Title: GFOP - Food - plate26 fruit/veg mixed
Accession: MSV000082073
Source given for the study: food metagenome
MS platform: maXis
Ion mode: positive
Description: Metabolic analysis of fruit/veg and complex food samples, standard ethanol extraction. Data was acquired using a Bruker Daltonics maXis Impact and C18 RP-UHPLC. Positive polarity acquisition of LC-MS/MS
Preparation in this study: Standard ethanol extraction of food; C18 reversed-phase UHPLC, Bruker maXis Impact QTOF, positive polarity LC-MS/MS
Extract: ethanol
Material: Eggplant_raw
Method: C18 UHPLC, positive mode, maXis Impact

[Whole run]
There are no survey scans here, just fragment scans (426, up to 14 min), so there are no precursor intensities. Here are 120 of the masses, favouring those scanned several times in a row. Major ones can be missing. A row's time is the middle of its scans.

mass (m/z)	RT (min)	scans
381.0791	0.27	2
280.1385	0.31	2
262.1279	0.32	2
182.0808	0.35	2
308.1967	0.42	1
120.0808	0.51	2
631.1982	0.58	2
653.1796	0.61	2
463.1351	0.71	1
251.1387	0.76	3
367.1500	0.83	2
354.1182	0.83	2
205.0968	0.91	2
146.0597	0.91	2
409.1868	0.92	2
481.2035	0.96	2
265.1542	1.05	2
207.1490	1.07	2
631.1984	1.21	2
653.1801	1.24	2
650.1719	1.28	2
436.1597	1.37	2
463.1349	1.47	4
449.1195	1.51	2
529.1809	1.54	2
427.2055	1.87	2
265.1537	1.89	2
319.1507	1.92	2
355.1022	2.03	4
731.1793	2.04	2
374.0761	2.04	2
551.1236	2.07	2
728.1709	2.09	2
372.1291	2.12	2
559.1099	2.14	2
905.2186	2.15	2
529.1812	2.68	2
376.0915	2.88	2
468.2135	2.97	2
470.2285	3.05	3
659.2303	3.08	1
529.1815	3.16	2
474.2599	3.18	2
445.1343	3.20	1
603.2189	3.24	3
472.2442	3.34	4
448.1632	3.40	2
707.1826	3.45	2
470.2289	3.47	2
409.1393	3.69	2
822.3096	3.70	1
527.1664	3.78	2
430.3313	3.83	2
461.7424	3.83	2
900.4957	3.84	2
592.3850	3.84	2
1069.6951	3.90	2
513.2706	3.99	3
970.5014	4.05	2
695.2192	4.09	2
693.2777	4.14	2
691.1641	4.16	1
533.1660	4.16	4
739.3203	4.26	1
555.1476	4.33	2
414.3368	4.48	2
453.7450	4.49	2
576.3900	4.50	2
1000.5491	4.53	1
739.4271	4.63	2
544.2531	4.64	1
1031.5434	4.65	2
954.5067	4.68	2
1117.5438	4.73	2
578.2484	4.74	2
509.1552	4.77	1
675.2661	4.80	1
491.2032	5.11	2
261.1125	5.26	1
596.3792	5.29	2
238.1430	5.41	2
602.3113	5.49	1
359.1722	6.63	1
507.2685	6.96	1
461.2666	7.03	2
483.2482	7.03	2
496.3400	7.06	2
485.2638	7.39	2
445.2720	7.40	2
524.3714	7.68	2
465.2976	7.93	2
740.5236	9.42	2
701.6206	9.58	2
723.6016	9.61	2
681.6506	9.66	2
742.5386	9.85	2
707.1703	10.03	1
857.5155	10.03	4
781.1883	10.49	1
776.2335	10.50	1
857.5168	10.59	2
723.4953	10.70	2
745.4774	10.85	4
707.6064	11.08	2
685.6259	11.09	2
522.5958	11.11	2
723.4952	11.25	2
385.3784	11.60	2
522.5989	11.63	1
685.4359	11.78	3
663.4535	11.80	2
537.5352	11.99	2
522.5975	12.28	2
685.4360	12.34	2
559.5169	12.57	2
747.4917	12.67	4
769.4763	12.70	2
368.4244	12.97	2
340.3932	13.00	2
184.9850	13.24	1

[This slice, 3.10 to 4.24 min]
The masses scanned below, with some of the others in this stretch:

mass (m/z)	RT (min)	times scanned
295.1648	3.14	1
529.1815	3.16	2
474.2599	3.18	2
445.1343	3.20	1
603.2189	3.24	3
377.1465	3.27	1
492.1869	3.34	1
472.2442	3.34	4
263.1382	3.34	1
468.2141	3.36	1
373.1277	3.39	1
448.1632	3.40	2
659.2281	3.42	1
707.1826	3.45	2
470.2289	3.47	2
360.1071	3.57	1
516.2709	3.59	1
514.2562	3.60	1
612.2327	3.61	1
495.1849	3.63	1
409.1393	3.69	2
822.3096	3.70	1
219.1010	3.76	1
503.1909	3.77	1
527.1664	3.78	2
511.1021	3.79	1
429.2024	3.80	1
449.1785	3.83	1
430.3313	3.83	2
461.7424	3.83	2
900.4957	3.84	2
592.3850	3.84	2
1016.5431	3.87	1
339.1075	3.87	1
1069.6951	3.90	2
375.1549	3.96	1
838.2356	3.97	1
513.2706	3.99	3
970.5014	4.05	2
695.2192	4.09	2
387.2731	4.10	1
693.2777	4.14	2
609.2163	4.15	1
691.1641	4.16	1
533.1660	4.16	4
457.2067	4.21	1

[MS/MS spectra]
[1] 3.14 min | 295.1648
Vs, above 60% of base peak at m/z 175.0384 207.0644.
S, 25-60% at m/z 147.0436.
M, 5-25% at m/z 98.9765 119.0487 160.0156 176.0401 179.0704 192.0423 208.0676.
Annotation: Likely Sinapoylputrescine, COc1cc(C=CC(=O)NCCCCN)cc(OC)c1O (C15H22N2O4, [M+H]+).
Structure candidates for C15H22N2O4 [M+H]+, most likely first:
  Sinapoylputrescine, COc1cc(C=CC(=O)NCCCCN)cc(OC)c1O: 0.76
  none of these: 0.24
Peak assignments:
  207.0644 = C11H11O4+ (*C(=O)C=Cc1cc(OC)c(O)c(OC)c1)
  179.0704 = C10H11O3+ (*C=Cc1cc(OC)c(O)c(OC)c1)
  147.0436 = C9H7O2+ coumaroyl acylium
  119.0487 = C8H7O+

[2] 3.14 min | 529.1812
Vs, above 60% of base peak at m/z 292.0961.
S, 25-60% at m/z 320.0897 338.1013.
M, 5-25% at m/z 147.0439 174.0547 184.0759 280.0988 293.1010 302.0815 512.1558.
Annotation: Neutral losses: NH3 to 512.1558. Ranked ion formulas (unconfirmed): C26H29N2O10+, score 0.50; C18H33N4O12S+, score 0.19. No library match.

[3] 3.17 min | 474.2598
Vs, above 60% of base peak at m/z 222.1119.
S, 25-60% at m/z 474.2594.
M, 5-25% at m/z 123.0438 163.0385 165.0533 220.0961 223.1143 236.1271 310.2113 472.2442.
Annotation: [M+H]+ of C25H35N3O6; best candidate, uncertain: Di-dihydrocaffeoyl spermidine, O=C(CCc1ccc(O)c(O)c1)NCCCCNCCCNC(=O)CCc1ccc(O)c(O)c1. Class: Phenols.
Structure candidates for C25H35N3O6 [M+H]+, most likely first:
  Di-dihydrocaffeoyl spermidine, O=C(CCc1ccc(O)c(O)c1)NCCCCNCCCNC(=O)CCc1ccc(O)c(O)c1: 0.65
  NCCCCN(CCCNC(=O)CCc1ccc(O)c(O)c1)C(=O)CCc1ccc(O)c(O)c1: 0.17
  NCCCN(CCCCNC(=O)CCc1ccc(O)c(O)c1)C(=O)CCc1ccc(O)c(O)c1: 0.10
  NCCCNCCCCN(C(=O)CCc1ccc(O)c(O)c1)C(=O)CCc1ccc(O)c(O)c1: 0.07
  none of these: 0.01
Peak assignments:
  474.2594 = C25H36N3O6+ precursor
  310.2113 = C16H28N3O3+
  236.1271 = C13H18NO3+
  222.1119 = C12H16NO3+
  220.0961 = C12H14NO3+
  165.0533 = C7H7N3O2+•
  163.0385 = C9H7O3+
  123.0438 = C7H7O2+

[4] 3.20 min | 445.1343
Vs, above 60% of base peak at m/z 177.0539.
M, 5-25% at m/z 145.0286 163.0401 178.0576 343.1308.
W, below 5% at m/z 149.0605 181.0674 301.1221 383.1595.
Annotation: Likely formula C19H24O12 ([M+H]+, ion C19H25O12+). Class: Organooxygen compounds.
Peak assignments:
  177.0539 = C10H9O3+
  149.0605 = C9H9O2+
  145.0286 = C9H5O2+

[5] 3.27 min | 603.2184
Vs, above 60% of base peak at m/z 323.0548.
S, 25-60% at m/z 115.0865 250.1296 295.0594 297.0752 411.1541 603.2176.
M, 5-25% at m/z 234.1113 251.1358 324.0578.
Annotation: Tentative composition C29H35N2O12+.
Peak assignments:
  603.2176 = C29H35N2O12+ precursor
  411.1541 = C22H23N2O6+
  323.0548 = C18H11O6+
  297.0752 = C17H13O5+
  295.0594 = C17H11O5+
  250.1296 = C10H20NO6+
  234.1113 = C13H16NO3+
  115.0865 = C5H11N2O+

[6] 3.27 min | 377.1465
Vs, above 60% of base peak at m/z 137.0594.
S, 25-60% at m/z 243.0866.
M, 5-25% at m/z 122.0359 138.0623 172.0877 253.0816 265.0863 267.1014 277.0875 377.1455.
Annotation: Likely metal adduct ion.

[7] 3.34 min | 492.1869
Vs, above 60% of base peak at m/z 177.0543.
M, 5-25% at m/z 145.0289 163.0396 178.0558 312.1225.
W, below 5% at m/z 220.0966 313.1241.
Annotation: Likely formula C24H29NO10 ([M+H]+, ion C24H30NO10+).
Peak assignments:
  312.1225 = C18H18NO4+
  177.0543 = C10H9O3+
  163.0396 = C9H7O3+
  145.0289 = C9H5O2+

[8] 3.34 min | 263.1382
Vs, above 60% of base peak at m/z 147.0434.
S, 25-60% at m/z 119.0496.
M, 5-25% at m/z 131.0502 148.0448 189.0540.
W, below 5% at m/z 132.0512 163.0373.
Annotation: Tentative composition C14H19N2O3+.
Peak assignments:
  189.0540 = C11H9O3+
  147.0434 = C9H7O2+
  119.0496 = C8H7O+

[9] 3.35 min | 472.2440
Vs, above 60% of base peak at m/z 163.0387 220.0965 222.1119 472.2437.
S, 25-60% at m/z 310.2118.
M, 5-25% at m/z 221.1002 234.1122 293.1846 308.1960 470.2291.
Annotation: Ion formula C25H34N3O6+; adduct and structure open.
Peak assignments:
  472.2437 = C25H34N3O6+ precursor
  310.2118 = C16H28N3O3+
  308.1960 = C16H26N3O3+
  293.1846 = C16H25N2O3+
  234.1122 = C13H16NO3+
  222.1119 = C12H16NO3+
  220.0965 = C12H14NO3+
  163.0387 = C9H7O3+

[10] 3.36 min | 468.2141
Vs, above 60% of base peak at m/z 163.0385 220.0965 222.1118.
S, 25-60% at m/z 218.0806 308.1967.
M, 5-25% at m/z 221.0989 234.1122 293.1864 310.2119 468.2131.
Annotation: Tentative composition C25H30N3O6+.
Peak assignments:
  468.2131 = C25H30N3O6+ precursor
  293.1864 = C16H25N2O3+
  234.1122 = C13H16NO3+
  222.1118 = C12H16NO3+
  220.0965 = C12H14NO3+
  218.0806 = C12H12NO3+
  163.0385 = C9H7O3+

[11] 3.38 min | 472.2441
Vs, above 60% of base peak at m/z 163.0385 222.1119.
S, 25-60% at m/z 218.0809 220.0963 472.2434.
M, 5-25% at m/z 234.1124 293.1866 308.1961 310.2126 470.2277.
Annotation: Ion formula C25H34N3O6+; adduct and structure open.
Peak assignments:
  472.2434 = C25H34N3O6+ precursor
  310.2126 = C16H28N3O3+
  308.1961 = C16H26N3O3+
  293.1866 = C16H25N2O3+
  234.1124 = C13H16NO3+
  222.1119 = C12H16NO3+
  220.0963 = C12H14NO3+
  218.0809 = C12H12NO3+
  163.0385 = C9H7O3+

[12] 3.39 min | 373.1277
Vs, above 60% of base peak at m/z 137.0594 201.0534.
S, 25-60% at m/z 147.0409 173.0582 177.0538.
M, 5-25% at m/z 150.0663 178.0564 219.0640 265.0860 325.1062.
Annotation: Likely formula C20H20O7 ([M+H]+, ion C20H21O7+).
Structure candidates for C20H20O7 [M+H]+, most likely first:
  COc1cc(C2OC(=O)C3C(c4ccc(O)c(OC)c4)OCC23)ccc1O: 0.15
  nocomtal, COc1cc(C2Oc3cc(C=CC=O)cc(OC)c3OC2CO)ccc1O: 0.07
  none of these: 0.78
Peak assignments:
  325.1062 = C19H17O5+
  265.0860 = C17H13O3+
  219.0640 = C12H11O4+
  201.0534 = C12H9O3+
  177.0538 = C10H9O3+
  150.0663 = C9H10O2+•
  137.0594 = C8H9O2+

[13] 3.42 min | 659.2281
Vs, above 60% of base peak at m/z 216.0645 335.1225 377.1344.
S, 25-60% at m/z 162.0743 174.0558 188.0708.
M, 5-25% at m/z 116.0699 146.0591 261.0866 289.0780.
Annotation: Likely formula C28H38N2O16 ([M+H]+, ion C28H39N2O16+).
Peak assignments:
  377.1344 = C18H21N2O7+
  335.1225 = C16H19N2O6+
  261.0866 = C13H13N2O4+
  216.0645 = C12H10NO3+
  188.0708 = C11H10NO2+
  146.0591 = C9H8NO+
  116.0699 = C5H10NO2+

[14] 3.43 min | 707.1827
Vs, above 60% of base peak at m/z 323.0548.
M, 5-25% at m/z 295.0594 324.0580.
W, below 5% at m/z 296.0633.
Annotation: Tentative composition C32H35O18+.
Peak assignments:
  323.0548 = C18H11O6+
  295.0594 = C17H11O5+

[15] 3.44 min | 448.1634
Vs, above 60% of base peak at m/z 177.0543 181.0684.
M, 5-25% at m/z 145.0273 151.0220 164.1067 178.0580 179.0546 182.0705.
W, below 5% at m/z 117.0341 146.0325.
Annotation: Ranked ion formulas (unconfirmed): C21H27N3O6P+, score 0.73. If right, neutral C21H26N3O6P, [M+H]+. Under C21H27N3O6P+: fragments: 177.0543 C10H9O3+, 164.1067 C10H14NO+, 145.0273 C9H5O2+, 117.0341 C8H5O+. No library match.

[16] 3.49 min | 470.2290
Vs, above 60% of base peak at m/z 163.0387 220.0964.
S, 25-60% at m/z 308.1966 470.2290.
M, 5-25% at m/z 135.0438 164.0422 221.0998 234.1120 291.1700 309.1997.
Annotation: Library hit: Di-caffeoyl-spermidine; C25H31N3O6; [M+H]+; O=C(C=Cc1ccc(O)c(O)c1)NCCCCNCCCNC(=O)C=Cc1ccc(O)c(O)c1.
Peak assignments:
  470.2290 = C25H32N3O6+ precursor
  308.1966 = C16H26N3O3+
  291.1700 = C16H23N2O3+
  234.1120 = C13H16NO3+ (*CCCCNC(=O)C=Cc1ccc(O)c(O)c1)
  220.0964 = C12H14NO3+ (*CCCNC(=O)C=Cc1ccc(O)c(O)c1)
  163.0387 = C9H7O3+ caffeoyl acylium

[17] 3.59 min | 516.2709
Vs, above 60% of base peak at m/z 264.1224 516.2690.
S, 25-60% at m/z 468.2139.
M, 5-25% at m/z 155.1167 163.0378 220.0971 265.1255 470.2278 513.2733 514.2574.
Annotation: Tentative composition C27H38N3O7+.
Peak assignments:
  516.2690 = C27H38N3O7+ precursor
  470.2278 = C25H32N3O6+
  468.2139 = C25H30N3O6+
  264.1224 = C14H18NO4+
  220.0971 = C12H14NO3+
  163.0378 = C9H7O3+
  155.1167 = C8H15N2O+

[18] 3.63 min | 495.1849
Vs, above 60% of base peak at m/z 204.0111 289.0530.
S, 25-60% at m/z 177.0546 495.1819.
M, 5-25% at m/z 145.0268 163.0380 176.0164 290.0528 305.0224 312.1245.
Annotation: Tentative composition C22H32NaO11+. This scan alone may not settle the call.
Peak assignments:
  495.1819 = C22H32NaO11+ precursor
  289.0530 = C9H14NaO9+
  177.0546 = C10H9O3+
  163.0380 = C9H7O3+

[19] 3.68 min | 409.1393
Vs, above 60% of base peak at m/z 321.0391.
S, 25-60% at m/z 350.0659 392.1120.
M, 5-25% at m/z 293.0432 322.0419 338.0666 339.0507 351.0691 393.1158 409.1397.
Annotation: Likely metal adduct ion.

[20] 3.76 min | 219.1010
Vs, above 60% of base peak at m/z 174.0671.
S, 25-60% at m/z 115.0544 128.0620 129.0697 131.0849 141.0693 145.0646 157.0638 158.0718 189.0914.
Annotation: Ion formula C13H15O3+; adduct and structure open.
Peak assignments:
  189.0914 = C12H13O2+
  174.0671 = C11H10O2+•
  158.0718 = C11H10O+•
  157.0638 = C11H9O+
  145.0646 = C10H9O+
  141.0693 = C11H9+
  131.0849 = C10H11+
  129.0697 = C10H9+
  128.0620 = C10H8+•
  115.0544 = C9H7+

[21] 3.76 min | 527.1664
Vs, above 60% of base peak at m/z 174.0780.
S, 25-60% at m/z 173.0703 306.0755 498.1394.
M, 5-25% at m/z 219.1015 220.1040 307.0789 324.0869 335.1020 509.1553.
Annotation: Neutral losses: H2O to 509.1553, C8H13NO5 to 324.0869. Ranked ion formulas (unconfirmed): C26H27N2O10+, score 0.22. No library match.

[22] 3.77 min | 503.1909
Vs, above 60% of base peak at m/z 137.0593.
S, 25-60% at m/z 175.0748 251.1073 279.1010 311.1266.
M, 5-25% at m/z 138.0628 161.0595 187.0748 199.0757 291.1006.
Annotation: C26H32O11, seen as [M+H-H2O]+. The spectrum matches Dehydrodiconiferyl alcohol 4-O-beta-D-glucopyranoside, COc1cc(C2Oc3c(OC)cc(C=CCO)cc3C2CO)ccc1OC1OC(CO)C(O)C(O)C1O (MSI level 2). Regioisomers cannot be ruled out by MS2.
Peak assignments:
  311.1266 = C19H19O4+
  291.1006 = C19H15O3+
  279.1010 = C18H15O3+
  251.1073 = C17H15O2+
  199.0757 = C13H11O2+
  187.0748 = C12H11O2+
  175.0748 = C11H11O2+
  161.0595 = C10H9O2+
  137.0593 = C8H9O2+

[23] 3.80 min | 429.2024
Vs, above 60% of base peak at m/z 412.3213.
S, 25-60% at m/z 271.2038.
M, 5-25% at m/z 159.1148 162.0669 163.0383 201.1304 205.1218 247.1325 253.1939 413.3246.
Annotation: No confident formula. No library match.

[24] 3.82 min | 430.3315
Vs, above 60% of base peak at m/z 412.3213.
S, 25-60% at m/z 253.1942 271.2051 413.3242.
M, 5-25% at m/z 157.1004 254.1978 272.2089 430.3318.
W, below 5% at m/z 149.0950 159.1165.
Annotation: Ion formula C27H44NO3+; adduct and structure open. Class: Steroids and steroid derivatives.
Peak assignments:
  430.3318 = C27H44NO3+ precursor
  412.3213 = C27H42NO2+
  271.2051 = C19H27O+
  253.1942 = C19H25+
  159.1165 = C12H15+
  157.1004 = C12H13+
  149.0950 = C10H13O+

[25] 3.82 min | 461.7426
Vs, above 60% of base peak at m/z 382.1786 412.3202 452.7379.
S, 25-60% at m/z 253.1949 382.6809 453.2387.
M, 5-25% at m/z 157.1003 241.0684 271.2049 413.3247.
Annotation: By mass alone: 157.1003 C12H13+. No confident formula. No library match.

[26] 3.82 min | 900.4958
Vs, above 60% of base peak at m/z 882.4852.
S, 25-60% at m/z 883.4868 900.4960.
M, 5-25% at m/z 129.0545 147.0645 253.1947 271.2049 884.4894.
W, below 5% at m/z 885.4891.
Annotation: Tentatively CC1CNC2(OC3CC4C5CC=C6CC(OC7OC(CO)C(O)C(OC8OC(CO)C(O)C(O)C8O)C7OC7OC(C)C(O)C(O)C7O)CCC6(C)C5CCC4(C)C3C2C)C(O)C1 or a related isomer (C45H73NO17, [M+H]+). Class: Steroids and steroid derivatives.
Peak assignments:
  900.4960 = C45H74NO17+ precursor
  883.4868 = C45H73NO16+•
  882.4852 = C45H72NO16+
  271.2049 = C19H27O+
  253.1947 = C19H25+
  147.0645 = C6H11O4+
  129.0545 = C6H9O3+

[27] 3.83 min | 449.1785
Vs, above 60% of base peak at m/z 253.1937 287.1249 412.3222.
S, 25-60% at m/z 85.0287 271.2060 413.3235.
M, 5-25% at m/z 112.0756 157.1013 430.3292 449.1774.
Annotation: Tentative composition C21H30NaO9+.
Peak assignments:
  449.1774 = C21H30NaO9+ precursor
  287.1249 = C15H20NaO4+
  157.1013 = C12H13+
  85.0287 = C4H5O2+

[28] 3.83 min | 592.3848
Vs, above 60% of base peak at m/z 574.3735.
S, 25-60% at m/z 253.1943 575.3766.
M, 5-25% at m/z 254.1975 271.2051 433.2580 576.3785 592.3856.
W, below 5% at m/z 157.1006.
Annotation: Likely formula C33H53NO8 ([M+H]+, ion C33H54NO8+).
Peak assignments:
  592.3856 = C33H54NO8+ precursor
  574.3735 = C33H52NO7+
  433.2580 = C25H37O6+
  271.2051 = C19H27O+
  253.1943 = C19H25+
  157.1006 = C12H13+

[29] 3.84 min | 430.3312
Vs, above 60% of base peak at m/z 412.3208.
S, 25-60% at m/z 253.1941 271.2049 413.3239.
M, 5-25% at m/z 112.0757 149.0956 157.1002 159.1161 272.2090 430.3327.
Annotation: Ion formula C27H44NO3+; adduct and structure open. Class: Steroids and steroid derivatives.
Peak assignments:
  430.3327 = C27H44NO3+ precursor
  412.3208 = C27H42NO2+
  271.2049 = C19H27O+
  253.1941 = C19H25+
  159.1161 = C12H15+
  157.1002 = C12H13+
  149.0956 = C10H13O+
  112.0757 = C6H10NO+

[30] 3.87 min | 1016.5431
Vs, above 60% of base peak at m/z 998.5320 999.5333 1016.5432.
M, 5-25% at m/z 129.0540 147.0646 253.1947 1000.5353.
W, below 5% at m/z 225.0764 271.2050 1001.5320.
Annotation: Tentatively CC1CCC2(NC1)OC1CC3C4CC=C5CC(OC6OC(CO)C(OC7OC(C)C(O)C(O)C7OC7OCC(O)C(O)C7O)C(O)C6OC6OC(C)C(O)C(O)C6O)CCC5(C)C4CCC3(C)C1C2CO or a related isomer (C50H81NO20, [M+H]+).
Structure candidates for C50H81NO20 [M+H]+, most likely first:
  CC1CCC2(NC1)OC1CC3C4CC=C5CC(OC6OC(CO)C(OC7OC(C)C(O)C(O)C7OC7OCC(O)C(O)C7O)C(O)C6OC6OC(C)C(O)C(O)C6O)CCC5(C)C4CCC3(C)C1C2CO: 0.17
  CC1CNC2(OC3CC4C5CC=C6CC(OC7OC(CO)C(OC8OC(C)C(O)C(O)C8OC8OCC(O)C(O)C8O)C(O)C7OC7OC(C)C(O)C(O)C7O)CCC6(C)C5CCC4(C)C3C2C)C(O)C1 (in silico): 0.04
  none of these: 0.79
Peak assignments:
  1016.5432 = C50H82NO20+ precursor
  999.5333 = C50H81NO19+•
  998.5320 = C50H80NO19+
  271.2050 = C19H27O+
  253.1947 = C19H25+
  225.0764 = C11H13O5+
  147.0646 = C6H11O4+
  129.0540 = C6H9O3+

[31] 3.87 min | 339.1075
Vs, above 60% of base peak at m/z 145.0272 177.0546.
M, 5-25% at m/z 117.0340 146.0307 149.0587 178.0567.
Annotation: Ion formula C16H19O8+; adduct and structure open. Class: Cinnamic acids and derivatives.
Peak assignments:
  177.0546 = C10H9O3+
  149.0587 = C9H9O2+
  145.0272 = C9H5O2+
  117.0340 = C8H5O+

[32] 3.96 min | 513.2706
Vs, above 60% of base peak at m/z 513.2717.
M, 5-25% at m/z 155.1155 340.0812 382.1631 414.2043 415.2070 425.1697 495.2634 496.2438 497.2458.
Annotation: Likely formula C27H36N4O6 ([M+H]+, ion C27H37N4O6+).
Peak assignments:
  513.2717 = C27H37N4O6+ precursor
  496.2438 = C27H34N3O6+
  425.1697 = C23H25N2O6+
  382.1631 = C22H24NO5+
  340.0812 = C18H14NO6+

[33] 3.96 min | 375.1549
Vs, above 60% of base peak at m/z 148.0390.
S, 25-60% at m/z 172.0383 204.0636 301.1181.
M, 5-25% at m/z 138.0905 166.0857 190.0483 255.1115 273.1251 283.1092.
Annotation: Likely formula C19H22N2O6 ([M+H]+, ion C19H23N2O6+).
Peak assignments:
  301.1181 = C16H17N2O4+
  255.1115 = C15H15N2O2+
  190.0483 = C10H8NO3+
  172.0383 = C10H6NO2+
  166.0857 = C9H12NO2+
  148.0390 = C8H6NO2+
  138.0905 = C8H12NO+

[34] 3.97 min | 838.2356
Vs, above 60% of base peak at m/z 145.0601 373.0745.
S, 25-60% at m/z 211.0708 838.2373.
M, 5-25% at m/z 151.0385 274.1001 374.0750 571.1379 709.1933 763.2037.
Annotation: Neutral losses: C2H5NO2 to 763.2037, C5H7NO3 to 709.1933. By mass alone: 145.0601 C5H9N2O3+. No confident formula. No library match.

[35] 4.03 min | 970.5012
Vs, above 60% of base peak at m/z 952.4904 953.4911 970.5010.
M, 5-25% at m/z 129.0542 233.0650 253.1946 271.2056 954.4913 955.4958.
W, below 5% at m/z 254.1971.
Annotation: Likely formula C48H75NO19 ([M+H]+, ion C48H76NO19+).
Peak assignments:
  970.5010 = C48H76NO19+ precursor
  953.4911 = C48H75NO18+•
  952.4904 = C48H74NO18+
  271.2056 = C19H27O+
  253.1946 = C19H25+
  233.0650 = C9H13O7+
  129.0542 = C6H9O3+

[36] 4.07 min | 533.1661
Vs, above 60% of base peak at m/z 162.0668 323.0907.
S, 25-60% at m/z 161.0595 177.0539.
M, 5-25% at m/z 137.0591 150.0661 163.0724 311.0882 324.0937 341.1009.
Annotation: Likely formula C26H28O12 ([M+H]+, ion C26H29O12+).
Peak assignments:
  341.1009 = C19H17O6+
  323.0907 = C19H15O5+
  177.0539 = C10H9O3+
  162.0668 = C10H10O2+•
  161.0595 = C10H9O2+
  137.0591 = C8H9O2+

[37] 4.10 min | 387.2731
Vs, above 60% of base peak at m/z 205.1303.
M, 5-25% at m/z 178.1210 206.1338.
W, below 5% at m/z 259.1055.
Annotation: Ion formula C20H36N4NaO2+; adduct and structure open.
Peak assignments:
  205.1303 = C10H18N2NaO+

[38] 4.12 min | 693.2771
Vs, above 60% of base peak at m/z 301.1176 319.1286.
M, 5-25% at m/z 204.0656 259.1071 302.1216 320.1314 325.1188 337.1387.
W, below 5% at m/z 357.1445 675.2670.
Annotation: Likely formula C35H40N4O11 ([M+H]+, ion C35H41N4O11+). Class: Tetrapyrroles and derivatives.
Structure candidates for C35H40N4O11 [M+H]+, most likely first:
  COC(=O)C1C(=O)c2c([nH]c(Cc3[nH]c(C=O)c(C)c3CCO)c2C)C1c1[nH]c(C=C2NC(=O)C(C(O)CO)=C2CO)c(C)c1CCC(=O)O (in silico): 0.11
  none of these: 0.89
Peak assignments:
  337.1387 = C16H21N2O6+
  325.1188 = C18H17N2O4+
  319.1286 = C16H19N2O5+
  301.1176 = C16H17N2O4+
  259.1071 = C14H15N2O3+
  204.0656 = C11H10NO3+

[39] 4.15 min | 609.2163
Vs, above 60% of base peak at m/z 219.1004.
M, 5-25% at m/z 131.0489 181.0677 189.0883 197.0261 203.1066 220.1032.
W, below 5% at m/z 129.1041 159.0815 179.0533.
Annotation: Tentative composition C29H37O14+.
Peak assignments:
  219.1004 = C13H15O3+
  203.1066 = C13H15O2+
  131.0489 = C9H7O+

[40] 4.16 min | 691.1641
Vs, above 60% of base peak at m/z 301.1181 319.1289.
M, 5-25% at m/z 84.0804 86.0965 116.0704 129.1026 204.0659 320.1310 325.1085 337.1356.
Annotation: By mass alone: 129.1026 C6H13N2O+, 116.0704 C5H10NO2+, 86.0965 C5H12N+, 84.0804 C5H10N+. No confident formula. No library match.

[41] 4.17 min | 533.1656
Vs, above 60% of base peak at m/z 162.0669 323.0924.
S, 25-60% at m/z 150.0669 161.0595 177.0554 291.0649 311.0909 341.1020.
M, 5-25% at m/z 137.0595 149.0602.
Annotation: Likely formula C26H28O12 ([M+H]+, ion C26H29O12+).
Peak assignments:
  341.1020 = C19H17O6+
  323.0924 = C19H15O5+
  311.0909 = C18H15O5+
  291.0649 = C18H11O4+
  177.0554 = C10H9O3+
  162.0669 = C10H10O2+•
  161.0595 = C10H9O2+
  150.0669 = C9H10O2+•
  149.0602 = C9H9O2+
  137.0595 = C8H9O2+

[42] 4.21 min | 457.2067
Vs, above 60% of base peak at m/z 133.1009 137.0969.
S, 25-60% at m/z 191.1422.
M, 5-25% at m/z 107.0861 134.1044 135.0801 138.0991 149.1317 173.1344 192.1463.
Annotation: Ion formula C22H33O10+; adduct and structure open. Class: Fatty Acyls.
Peak assignments:
  191.1422 = C13H19O+
  149.1317 = C11H17+
  137.0969 = C9H13O+
  135.0801 = C9H11O+
  133.1009 = C10H13+
  107.0861 = C8H11+

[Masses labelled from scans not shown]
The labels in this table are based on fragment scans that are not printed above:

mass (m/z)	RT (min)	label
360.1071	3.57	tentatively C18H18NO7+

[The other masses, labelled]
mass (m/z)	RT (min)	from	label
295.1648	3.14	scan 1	likely Sinapoylputrescine, C15H22N2O4 [M+H]+
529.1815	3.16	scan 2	unknown
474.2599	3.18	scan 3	tentatively Di-dihydrocaffeoyl spermidine, C25H35N3O6 [M+H]+
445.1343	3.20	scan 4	probably C19H24O12 [M+H]+
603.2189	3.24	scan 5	tentatively C29H35N2O12+
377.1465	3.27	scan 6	probably a metal adduct ion
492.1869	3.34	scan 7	probably C24H29NO10 [M+H]+
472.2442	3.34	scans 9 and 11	C25H34N3O6+
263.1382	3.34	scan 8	tentatively C14H19N2O3+
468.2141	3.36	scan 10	tentatively C25H30N3O6+
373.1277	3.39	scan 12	probably C20H20O7 [M+H]+
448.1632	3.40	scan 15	unknown
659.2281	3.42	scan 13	probably C28H38N2O16 [M+H]+
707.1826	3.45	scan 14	tentatively C32H35O18+
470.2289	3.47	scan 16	putatively Di-caffeoyl-spermidine, C25H31N3O6 [M+H]+
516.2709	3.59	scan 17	tentatively C27H38N3O7+
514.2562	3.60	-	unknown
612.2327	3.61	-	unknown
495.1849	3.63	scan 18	tentatively C22H32NaO11+
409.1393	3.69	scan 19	probably a metal adduct ion
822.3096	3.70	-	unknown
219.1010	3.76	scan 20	C13H15O3+
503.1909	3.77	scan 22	putatively Dehydrodiconiferyl alcohol 4-O-beta-D-glucopyranoside or an isomer, C26H32O11 [M+H-H2O]+
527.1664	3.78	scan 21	unknown
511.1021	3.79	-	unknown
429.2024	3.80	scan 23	unknown
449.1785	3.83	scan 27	tentatively C21H30NaO9+
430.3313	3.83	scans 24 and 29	C27H44NO3+
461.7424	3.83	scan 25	unknown
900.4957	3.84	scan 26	tentatively CC1CNC2(OC3CC4C5CC=C6CC(OC7OC(CO)C(O)C(OC8OC(CO)C(O)C(O)C8O)C7OC7OC(C)C(O)C(O)C7O)CCC6(C)C5CCC4(C)C3C2C)C(O)C1 or an isomer, C45H73NO17 [M+H]+
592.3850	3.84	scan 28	probably C33H53NO8 [M+H]+
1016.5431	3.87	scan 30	tentatively CC1CCC2(NC1)OC1CC3C4CC=C5CC(OC6OC(CO)C(OC7OC(C)C(O)C(O)C7OC7OCC(O)C(O)C7O)C(O)C6OC6OC(C)C(O)C(O)C6O)CCC5(C)C4CCC3(C)C1C2CO or an isomer, C50H81NO20 [M+H]+
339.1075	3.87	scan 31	C16H19O8+
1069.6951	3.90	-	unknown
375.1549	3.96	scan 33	probably C19H22N2O6 [M+H]+
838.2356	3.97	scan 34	unknown
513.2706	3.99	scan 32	probably C27H36N4O6 [M+H]+
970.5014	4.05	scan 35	probably C48H75NO19 [M+H]+
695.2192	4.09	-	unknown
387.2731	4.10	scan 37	C20H36N4NaO2+
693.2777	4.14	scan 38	probably C35H40N4O11 [M+H]+
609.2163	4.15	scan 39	tentatively C29H37O14+
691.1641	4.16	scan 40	unknown
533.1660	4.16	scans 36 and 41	probably C26H28O12 [M+H]+
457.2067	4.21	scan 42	C22H33O10+